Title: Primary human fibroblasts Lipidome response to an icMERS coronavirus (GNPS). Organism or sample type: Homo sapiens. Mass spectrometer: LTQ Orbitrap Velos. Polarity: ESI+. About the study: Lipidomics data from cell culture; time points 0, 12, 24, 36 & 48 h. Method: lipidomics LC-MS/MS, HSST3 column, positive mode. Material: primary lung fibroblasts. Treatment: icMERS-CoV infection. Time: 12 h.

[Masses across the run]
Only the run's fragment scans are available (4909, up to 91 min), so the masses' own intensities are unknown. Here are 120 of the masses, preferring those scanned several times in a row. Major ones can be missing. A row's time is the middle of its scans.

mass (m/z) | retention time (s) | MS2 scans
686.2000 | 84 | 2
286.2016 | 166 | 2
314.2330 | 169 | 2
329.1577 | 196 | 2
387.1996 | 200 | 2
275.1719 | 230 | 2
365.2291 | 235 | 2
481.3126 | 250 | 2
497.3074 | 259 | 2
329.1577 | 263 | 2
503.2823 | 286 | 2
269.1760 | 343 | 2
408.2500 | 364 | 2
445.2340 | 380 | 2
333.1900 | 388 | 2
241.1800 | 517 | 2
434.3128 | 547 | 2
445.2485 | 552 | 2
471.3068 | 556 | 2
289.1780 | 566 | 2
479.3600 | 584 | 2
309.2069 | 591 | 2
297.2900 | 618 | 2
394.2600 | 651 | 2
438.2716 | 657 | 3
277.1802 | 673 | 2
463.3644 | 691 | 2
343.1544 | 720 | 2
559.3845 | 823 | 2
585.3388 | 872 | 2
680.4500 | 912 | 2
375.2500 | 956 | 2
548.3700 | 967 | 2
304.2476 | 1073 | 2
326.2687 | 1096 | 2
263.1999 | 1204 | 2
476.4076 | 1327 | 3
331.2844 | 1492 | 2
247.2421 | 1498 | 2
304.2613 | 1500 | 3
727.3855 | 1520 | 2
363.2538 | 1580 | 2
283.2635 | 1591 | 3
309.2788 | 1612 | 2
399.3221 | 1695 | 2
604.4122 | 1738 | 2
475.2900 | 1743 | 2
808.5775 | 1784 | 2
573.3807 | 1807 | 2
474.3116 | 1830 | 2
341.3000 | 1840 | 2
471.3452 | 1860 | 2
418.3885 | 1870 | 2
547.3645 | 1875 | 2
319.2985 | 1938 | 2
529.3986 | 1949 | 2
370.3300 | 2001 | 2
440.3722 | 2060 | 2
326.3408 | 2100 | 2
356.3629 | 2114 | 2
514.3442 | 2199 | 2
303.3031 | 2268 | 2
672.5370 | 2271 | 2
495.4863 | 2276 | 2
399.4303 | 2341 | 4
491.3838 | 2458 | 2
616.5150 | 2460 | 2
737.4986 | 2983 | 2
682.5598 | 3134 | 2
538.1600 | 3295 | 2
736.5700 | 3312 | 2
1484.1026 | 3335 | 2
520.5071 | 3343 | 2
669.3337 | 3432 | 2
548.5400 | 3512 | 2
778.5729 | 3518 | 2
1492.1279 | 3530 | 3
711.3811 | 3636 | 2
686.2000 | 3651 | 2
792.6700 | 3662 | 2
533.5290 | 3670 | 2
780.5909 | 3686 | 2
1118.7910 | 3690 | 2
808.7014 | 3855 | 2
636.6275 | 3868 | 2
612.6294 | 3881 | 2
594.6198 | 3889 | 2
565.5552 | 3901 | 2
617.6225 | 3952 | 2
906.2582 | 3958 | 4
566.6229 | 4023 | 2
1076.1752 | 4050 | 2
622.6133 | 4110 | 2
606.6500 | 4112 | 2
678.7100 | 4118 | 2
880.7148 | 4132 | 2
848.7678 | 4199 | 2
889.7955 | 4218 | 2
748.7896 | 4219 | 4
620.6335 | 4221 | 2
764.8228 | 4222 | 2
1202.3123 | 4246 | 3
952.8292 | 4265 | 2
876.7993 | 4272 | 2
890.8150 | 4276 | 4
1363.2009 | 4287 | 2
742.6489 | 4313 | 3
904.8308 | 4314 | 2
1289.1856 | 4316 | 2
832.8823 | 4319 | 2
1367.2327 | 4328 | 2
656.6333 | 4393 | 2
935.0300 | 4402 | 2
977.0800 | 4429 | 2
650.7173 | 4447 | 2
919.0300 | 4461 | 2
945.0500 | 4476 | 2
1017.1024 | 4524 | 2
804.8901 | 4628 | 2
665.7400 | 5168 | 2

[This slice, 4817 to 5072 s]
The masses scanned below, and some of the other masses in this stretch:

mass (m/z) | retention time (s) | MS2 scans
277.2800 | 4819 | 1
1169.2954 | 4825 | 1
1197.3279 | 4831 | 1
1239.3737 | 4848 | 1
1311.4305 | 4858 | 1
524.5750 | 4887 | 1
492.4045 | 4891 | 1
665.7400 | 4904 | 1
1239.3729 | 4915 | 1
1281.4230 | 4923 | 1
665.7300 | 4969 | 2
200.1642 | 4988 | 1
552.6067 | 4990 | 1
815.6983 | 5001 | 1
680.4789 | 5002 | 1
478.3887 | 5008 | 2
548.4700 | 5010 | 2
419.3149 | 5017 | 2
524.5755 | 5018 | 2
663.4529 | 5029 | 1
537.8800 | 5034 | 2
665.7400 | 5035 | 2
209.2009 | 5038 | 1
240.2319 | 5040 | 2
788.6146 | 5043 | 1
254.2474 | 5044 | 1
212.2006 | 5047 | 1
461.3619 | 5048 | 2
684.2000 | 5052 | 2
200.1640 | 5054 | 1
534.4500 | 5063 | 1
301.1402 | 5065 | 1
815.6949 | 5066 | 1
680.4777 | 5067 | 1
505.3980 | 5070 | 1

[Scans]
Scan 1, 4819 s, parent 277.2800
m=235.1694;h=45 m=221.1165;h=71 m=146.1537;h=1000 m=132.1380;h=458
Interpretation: No formula scored well. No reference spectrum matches.

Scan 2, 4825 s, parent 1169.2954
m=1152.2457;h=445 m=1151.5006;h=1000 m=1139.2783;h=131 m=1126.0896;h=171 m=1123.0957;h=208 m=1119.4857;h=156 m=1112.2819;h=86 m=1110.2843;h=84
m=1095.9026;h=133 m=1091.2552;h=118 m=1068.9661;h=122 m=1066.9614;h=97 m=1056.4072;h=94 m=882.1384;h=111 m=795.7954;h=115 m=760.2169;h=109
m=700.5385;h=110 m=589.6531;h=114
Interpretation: Neutral losses: CH2O to 1139.2783, C6H6 to 1091.2552. No formula scored well. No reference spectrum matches.

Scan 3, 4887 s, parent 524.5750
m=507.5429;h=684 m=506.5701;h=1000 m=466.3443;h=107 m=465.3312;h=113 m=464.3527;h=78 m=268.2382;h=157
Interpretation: Best ion formula, uncertain: C35H74NO+.

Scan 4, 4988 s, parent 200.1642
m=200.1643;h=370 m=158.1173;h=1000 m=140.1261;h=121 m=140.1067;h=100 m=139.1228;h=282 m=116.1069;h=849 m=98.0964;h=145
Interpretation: Likely formula C11H21NO2 ([M+H]+, ion C11H22NO2+). Confidence 0.74.
Peak formulas, by exact mass: m/z 98.0964 C6H12N+ loss of C5H10O2 | m/z 116.1069 C6H14NO+ loss of C5H8O | m/z 140.1067 C8H14NO+ loss of C3H8O | m/z 158.1173 C8H16NO2+ loss of C3H6 | m/z 200.1643 C11H22NO2+ precursor

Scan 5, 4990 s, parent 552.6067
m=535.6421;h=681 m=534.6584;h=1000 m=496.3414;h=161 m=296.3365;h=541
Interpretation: Best ion formula, uncertain: C37H78NO+. A better scan would help confirm this.

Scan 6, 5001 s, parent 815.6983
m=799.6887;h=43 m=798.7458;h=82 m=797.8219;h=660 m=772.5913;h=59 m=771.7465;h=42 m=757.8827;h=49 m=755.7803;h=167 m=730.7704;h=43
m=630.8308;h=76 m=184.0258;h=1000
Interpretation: Best ion formula, uncertain: C47H96N2O6P+.

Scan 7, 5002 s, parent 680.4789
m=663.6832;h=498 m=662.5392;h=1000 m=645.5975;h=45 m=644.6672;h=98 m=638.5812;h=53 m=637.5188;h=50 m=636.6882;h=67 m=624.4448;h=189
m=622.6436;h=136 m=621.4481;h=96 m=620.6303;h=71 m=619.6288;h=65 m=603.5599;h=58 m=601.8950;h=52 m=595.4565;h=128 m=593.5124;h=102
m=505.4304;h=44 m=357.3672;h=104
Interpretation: Best ion formula, uncertain: C42H67NO4P+. This ion alone may not settle the call.

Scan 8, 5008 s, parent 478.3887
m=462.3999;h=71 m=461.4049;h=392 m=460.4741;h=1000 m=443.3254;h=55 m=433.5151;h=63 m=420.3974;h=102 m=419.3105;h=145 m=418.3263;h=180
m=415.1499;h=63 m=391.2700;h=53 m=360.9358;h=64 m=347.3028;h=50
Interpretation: Best ion formula, uncertain: C29H52NO4+. This ion alone may not settle the call.

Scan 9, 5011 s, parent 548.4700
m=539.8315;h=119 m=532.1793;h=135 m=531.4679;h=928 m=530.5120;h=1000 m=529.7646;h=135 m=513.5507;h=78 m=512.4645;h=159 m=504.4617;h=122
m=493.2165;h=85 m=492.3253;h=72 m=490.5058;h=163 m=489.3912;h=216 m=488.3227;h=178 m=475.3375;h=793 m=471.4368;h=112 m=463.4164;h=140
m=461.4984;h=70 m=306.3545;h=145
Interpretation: Best ion formula, uncertain: C34H62NO4+. A better scan would help confirm this.

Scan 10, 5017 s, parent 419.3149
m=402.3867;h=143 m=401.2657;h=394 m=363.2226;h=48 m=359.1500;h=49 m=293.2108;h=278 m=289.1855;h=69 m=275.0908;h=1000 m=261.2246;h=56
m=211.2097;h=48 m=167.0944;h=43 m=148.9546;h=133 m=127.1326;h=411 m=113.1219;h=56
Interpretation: Best ion formula, uncertain: C26H43O4+. A better scan would help confirm this. Some main peaks are unassigned, so the spectrum may be mixed.

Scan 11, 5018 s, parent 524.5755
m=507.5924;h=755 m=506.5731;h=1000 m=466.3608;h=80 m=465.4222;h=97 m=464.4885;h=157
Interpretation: Best ion formula, uncertain: C35H74NO+.

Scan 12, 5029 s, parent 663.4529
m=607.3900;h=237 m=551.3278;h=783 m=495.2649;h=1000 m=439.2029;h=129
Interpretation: [M+H]+ of C42H63O4P; probably Tris(2,4-di-tert-butylphenyl)phosphate, CC(C)(C)c1ccc(OP(=O)(Oc2ccc(C(C)(C)C)cc2C(C)(C)C)Oc2ccc(C(C)(C)C)cc2C(C)(C)C)c(C(C)(C)C)c1 or a near isomer. Confidence 0.75.
Candidates for C42H63O4P [M+H]+, with the chance of each: Tris(2,4-di-tert-butylphenyl)phosphate, CC(C)(C)c1ccc(OP(=O)(Oc2ccc(C(C)(C)C)cc2C(C)(C)C)Oc2ccc(C(C)(C)C)cc2C(C)(C)C)c(C(C)(C)C)c1: 0.49 | tris(3,5-ditert-butylphenyl) phosphate, CC(C)(C)c1cc(OP(=O)(Oc2cc(C(C)(C)C)cc(C(C)(C)C)c2)Oc2cc(C(C)(C)C)cc(C(C)(C)C)c2)cc(C(C)(C)C)c1: 0.04 | not listed: 0.47
Peak formulas, by exact mass: m/z 439.2029 C26H32O4P+ | m/z 495.2649 C30H40O4P+ loss of C12H24 | m/z 551.3278 C34H48O4P+ loss of C8H16 | m/z 607.3900 C38H56O4P+ loss of C4H8

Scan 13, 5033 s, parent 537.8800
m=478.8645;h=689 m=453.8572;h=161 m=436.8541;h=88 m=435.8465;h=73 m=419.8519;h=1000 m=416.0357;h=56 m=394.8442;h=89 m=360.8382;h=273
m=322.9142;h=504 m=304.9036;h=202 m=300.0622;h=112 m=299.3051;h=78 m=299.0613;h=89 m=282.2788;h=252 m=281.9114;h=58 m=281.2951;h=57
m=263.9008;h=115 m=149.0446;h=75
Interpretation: Likely inorganic or metal-containing ion. Confidence 0.80.

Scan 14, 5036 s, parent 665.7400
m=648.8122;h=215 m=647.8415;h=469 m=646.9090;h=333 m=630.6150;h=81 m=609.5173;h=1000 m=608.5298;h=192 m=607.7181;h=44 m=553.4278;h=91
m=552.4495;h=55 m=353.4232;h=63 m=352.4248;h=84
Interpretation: Likely inorganic or metal-containing ion. Confidence 0.80.

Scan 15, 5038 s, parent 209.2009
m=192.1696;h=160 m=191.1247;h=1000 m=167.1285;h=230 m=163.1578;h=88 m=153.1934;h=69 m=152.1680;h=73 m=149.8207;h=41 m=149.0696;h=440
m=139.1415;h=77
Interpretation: The ion is C13H25N2+. A better scan would help confirm this. Some main peaks are unassigned, so the spectrum may be mixed.

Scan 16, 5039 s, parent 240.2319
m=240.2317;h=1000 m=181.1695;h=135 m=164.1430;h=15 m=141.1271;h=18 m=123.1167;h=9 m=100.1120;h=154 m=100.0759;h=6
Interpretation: Best ion formula, uncertain: C15H30NO+. Confidence 0.64.
Peak formulas, by exact mass: m/z 100.0759 C5H10NO+ loss of C10H20 | m/z 100.1120 C6H14N+ loss of C9H16O | m/z 123.1167 C9H15+ loss of C6H15NO | m/z 141.1271 C9H17O+ loss of C6H13N | m/z 240.2317 C15H30NO+ precursor

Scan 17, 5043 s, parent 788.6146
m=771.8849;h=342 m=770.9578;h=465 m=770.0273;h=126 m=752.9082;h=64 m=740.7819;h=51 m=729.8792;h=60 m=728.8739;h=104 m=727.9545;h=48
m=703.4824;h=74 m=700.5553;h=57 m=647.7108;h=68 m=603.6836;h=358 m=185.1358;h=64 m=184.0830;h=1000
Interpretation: Best ion formula, uncertain: C44H87NO8P+.

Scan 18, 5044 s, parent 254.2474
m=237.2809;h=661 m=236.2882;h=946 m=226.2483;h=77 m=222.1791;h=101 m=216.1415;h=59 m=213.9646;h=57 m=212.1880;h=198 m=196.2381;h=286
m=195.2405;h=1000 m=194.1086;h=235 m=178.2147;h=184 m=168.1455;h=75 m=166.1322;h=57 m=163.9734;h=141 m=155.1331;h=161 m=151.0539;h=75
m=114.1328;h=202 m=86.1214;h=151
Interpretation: Best ion formula, uncertain: C16H32NO+. A better scan would help confirm this. Some main peaks are unassigned, so the spectrum may be mixed.

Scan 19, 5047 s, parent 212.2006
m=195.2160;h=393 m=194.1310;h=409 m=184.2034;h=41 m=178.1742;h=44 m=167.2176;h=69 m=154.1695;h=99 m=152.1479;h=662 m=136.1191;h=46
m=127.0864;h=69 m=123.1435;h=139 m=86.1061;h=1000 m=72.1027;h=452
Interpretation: Best ion formula, uncertain: C13H26NO+. A better scan would help confirm this. Some main peaks are unassigned, so the spectrum may be mixed.

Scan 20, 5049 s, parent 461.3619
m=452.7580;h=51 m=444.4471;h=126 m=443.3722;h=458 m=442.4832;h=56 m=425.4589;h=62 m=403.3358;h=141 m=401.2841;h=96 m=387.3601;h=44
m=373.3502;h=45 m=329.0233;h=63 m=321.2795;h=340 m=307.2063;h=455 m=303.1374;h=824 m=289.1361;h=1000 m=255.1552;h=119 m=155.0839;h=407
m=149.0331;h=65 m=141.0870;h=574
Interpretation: Best ion formula, uncertain: C29H49O4+. This ion alone may not settle the call. Some main peaks are unassigned, so the spectrum may be mixed.

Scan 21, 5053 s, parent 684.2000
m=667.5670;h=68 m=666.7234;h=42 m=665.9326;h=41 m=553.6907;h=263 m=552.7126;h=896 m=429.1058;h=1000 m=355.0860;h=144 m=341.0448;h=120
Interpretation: Likely siloxane background ion. A better scan would help confirm this. Confidence 0.93.

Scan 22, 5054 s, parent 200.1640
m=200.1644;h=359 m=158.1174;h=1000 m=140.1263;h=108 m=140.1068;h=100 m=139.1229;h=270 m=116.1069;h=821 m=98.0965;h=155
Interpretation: Likely formula C11H21NO2 ([M+H]+, ion C11H22NO2+). Confidence 0.74.
Peak formulas, by exact mass: m/z 98.0965 C6H12N+ loss of C5H10O2 | m/z 116.1069 C6H14NO+ loss of C5H8O | m/z 140.1068 C8H14NO+ loss of C3H8O | m/z 158.1174 C8H16NO2+ loss of C3H6 | m/z 200.1644 C11H22NO2+ precursor

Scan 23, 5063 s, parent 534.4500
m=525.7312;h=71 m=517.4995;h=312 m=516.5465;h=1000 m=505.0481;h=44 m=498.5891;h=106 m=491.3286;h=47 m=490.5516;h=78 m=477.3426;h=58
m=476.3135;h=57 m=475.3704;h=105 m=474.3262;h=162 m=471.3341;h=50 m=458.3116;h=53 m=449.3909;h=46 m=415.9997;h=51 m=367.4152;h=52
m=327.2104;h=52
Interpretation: Best ion formula, uncertain: C33H60NO4+. A better scan would help confirm this.

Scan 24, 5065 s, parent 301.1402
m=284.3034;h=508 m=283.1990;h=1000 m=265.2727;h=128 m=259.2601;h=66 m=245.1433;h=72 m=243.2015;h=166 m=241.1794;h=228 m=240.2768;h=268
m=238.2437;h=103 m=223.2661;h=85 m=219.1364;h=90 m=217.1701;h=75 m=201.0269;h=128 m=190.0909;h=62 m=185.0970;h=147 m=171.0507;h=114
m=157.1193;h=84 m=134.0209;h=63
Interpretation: The ion is C16H22NaO4+. This ion alone may not settle the call.

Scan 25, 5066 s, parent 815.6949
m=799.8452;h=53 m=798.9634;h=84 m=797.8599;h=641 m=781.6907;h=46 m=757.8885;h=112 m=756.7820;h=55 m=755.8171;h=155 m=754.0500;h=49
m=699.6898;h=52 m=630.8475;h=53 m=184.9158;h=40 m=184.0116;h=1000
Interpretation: Best ion formula, uncertain: C47H96N2O6P+. A better scan would help confirm this.

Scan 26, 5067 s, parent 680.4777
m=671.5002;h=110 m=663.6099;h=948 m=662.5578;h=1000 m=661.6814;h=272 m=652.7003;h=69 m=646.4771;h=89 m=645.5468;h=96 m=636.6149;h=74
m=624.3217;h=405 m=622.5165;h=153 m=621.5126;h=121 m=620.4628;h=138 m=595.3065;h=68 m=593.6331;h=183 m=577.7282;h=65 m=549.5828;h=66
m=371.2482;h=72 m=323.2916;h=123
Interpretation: Best ion formula, uncertain: C42H67NO4P+. This ion alone may not settle the call.

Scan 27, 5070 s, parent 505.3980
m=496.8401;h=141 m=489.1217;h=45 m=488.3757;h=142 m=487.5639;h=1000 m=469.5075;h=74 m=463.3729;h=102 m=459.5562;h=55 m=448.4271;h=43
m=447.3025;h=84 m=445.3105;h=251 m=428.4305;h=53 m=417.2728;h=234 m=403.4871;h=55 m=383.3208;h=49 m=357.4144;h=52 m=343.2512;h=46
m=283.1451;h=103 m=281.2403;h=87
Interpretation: Best ion formula, uncertain: C30H53N2O4+. A better scan would help confirm this. Some main peaks are unassigned, so the spectrum may be mixed.

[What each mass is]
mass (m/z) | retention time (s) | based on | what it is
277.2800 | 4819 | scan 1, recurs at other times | not assigned (perhaps background, or a peak's tail)
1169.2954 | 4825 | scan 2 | not assigned
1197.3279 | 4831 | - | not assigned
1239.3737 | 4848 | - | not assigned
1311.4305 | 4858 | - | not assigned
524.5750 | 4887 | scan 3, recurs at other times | tentatively C35H74NO+ (perhaps background, or a peak's tail)
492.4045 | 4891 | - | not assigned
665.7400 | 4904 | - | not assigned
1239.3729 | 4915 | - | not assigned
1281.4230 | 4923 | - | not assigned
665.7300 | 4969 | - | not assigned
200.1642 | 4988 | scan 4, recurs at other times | probably C11H21NO2 [M+H]+ (perhaps background, or a peak's tail)
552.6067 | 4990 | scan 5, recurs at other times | tentatively C37H78NO+ (perhaps background, or a peak's tail)
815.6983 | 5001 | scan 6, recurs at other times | tentatively C47H96N2O6P+ (perhaps background, or a peak's tail)
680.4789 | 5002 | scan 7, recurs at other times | tentatively C42H67NO4P+ (perhaps background, or a peak's tail)
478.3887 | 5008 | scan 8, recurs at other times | tentatively C29H52NO4+ (perhaps background, or a peak's tail)
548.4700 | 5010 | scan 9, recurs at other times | tentatively C34H62NO4+ (perhaps background, or a peak's tail)
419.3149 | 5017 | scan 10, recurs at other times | tentatively C26H43O4+ (the spectrum may be mixed) (perhaps background, or a peak's tail)
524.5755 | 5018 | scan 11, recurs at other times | tentatively C35H74NO+ (perhaps background, or a peak's tail)
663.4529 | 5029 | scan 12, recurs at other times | likely Tris(2,4-di-tert-butylphenyl)phosphate or an isomer, C42H63O4P [M+H]+, usually a lab contaminant (perhaps background, or a peak's tail)
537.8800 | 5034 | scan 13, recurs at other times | probably an inorganic or metal-containing ion (perhaps background, or a peak's tail)
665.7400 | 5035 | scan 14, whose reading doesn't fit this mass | not assigned
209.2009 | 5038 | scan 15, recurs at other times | probably C13H25N2+ (the spectrum may be mixed) (perhaps background, or a peak's tail)
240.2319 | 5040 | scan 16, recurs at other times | tentatively C15H30NO+ (perhaps background, or a peak's tail)
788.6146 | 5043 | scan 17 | tentatively C44H87NO8P+
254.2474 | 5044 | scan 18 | tentatively C16H32NO+ (the spectrum may be mixed)
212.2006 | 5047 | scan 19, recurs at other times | tentatively C13H26NO+ (the spectrum may be mixed) (perhaps background, or a peak's tail)
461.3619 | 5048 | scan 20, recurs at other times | tentatively C29H49O4+ (the spectrum may be mixed) (perhaps background, or a peak's tail)
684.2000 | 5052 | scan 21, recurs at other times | probably a siloxane background ion (perhaps background, or a peak's tail)
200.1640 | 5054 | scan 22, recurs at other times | probably C11H21NO2 [M+H]+ (perhaps background, or a peak's tail)
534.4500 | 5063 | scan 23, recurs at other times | tentatively C33H60NO4+ (perhaps background, or a peak's tail)
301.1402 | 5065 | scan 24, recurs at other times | probably C16H22NaO4+ (perhaps background, or a peak's tail)
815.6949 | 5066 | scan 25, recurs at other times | tentatively C47H96N2O6P+ (perhaps background, or a peak's tail)
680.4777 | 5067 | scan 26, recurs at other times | tentatively C42H67NO4P+ (perhaps background, or a peak's tail)
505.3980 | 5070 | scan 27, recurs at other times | tentatively C30H53N2O4+ (the spectrum may be mixed) (perhaps background, or a peak's tail)